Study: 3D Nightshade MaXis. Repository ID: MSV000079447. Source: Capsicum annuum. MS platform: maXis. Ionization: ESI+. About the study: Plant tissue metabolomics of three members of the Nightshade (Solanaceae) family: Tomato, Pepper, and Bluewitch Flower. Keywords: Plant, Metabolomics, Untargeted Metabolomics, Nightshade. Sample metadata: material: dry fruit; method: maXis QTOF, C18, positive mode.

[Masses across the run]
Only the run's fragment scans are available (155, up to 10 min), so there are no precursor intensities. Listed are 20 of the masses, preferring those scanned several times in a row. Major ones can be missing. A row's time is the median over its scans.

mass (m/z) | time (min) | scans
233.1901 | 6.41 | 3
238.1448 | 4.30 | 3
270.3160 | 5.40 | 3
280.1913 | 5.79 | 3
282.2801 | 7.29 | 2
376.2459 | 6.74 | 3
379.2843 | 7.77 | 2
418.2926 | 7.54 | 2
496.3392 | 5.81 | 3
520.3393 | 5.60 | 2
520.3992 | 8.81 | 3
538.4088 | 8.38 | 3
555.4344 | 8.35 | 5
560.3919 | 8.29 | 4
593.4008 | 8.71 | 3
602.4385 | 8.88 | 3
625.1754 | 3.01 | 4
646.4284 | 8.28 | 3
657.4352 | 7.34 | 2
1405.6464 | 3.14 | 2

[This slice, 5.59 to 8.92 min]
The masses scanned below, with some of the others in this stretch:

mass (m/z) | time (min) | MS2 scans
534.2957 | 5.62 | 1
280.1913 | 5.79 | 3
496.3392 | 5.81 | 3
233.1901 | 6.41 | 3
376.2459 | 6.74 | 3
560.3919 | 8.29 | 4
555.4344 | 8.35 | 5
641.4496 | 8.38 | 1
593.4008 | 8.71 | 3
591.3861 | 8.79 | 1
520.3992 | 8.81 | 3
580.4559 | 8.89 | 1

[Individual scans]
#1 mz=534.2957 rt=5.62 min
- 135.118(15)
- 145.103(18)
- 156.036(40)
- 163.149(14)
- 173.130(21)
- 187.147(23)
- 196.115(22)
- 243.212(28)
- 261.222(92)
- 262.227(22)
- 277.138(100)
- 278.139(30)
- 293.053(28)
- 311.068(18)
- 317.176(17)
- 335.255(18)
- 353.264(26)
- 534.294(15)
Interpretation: Small ions: 163.149 C12H19+, 135.118 C10H15+. No confident formula. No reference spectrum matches.

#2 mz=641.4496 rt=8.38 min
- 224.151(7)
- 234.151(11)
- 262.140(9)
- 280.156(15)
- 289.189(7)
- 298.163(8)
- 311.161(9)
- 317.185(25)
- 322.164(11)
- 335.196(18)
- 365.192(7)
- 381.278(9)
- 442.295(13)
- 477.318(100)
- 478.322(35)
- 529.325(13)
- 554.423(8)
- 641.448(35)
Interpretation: Tentative composition C36H62N2NaO6+. This ion alone may not settle the call.
Peak assignments: 641.448 C36H62N2NaO6+ precursor; 554.423 C35H56NO4+; 529.325 C28H46N2NaO6+ loss of C8H16; 365.192 C18H30NaO6+; 280.156 C15H22NO4+; 262.140 C13H21NNaO3+

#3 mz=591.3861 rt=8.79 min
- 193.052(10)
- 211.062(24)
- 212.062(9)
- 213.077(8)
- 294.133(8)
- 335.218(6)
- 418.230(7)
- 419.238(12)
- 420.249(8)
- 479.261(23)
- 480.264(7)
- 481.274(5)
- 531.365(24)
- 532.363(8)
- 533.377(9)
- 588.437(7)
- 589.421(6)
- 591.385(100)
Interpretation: C32H56NaO8+; most likely C32H56O8 as [M+Na]+. No structure assigned. Class: Carboxylic acids and derivatives. A better scan would help confirm this.
Peak assignments: 591.385 C32H56NaO8+ precursor; 533.377 C30H54NaO6+ loss of C2H2O2; 531.365 C30H52NaO6+ loss of C2H4O2; 481.274 C24H42NaO8+ loss of C8H14; 479.261 C24H40NaO8+ loss of C8H16; 419.238 C22H36NaO6+ loss of C10H20O2; 335.218 C18H32NaO4+; 213.077 C10H13O5+

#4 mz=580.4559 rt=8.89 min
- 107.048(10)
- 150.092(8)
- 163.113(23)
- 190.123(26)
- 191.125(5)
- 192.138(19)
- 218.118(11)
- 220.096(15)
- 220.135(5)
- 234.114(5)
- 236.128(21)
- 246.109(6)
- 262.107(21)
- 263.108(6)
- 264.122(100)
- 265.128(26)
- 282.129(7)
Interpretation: Tentative composition C34H62NO6+. This ion alone may not settle the call.
Peak assignments: 264.122 C14H18NO4+; 262.107 C14H16NO4+; 236.128 C13H18NO3+; 220.135 C13H18NO2+; 220.096 C12H14NO3+; 218.118 C13H16NO2+; 192.138 C12H18NO+; 190.123 C12H16NO+; 150.092 C9H12NO+; 107.048 C7H7O+

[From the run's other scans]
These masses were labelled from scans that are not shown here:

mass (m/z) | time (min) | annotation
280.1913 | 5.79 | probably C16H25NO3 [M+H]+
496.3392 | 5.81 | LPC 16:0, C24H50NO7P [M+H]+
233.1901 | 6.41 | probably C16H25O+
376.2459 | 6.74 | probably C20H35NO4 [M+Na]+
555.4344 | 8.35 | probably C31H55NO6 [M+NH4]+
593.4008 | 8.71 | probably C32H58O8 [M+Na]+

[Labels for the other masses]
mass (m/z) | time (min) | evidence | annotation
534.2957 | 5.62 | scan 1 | unknown
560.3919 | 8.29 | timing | probably [M+Na]+ of the molecule that gives 555.4344 (C31H55NO6)
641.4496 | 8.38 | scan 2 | tentatively C36H62N2NaO6+
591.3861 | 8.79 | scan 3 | probably C32H56O8 [M+Na]+
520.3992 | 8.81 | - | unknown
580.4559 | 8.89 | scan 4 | tentatively C34H62NO6+

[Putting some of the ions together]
- At 8.35 min, 2 masses probably come from one molecule, C31H55NO6: 555.4344 [M+NH4]+ and 560.3919 [M+Na]+.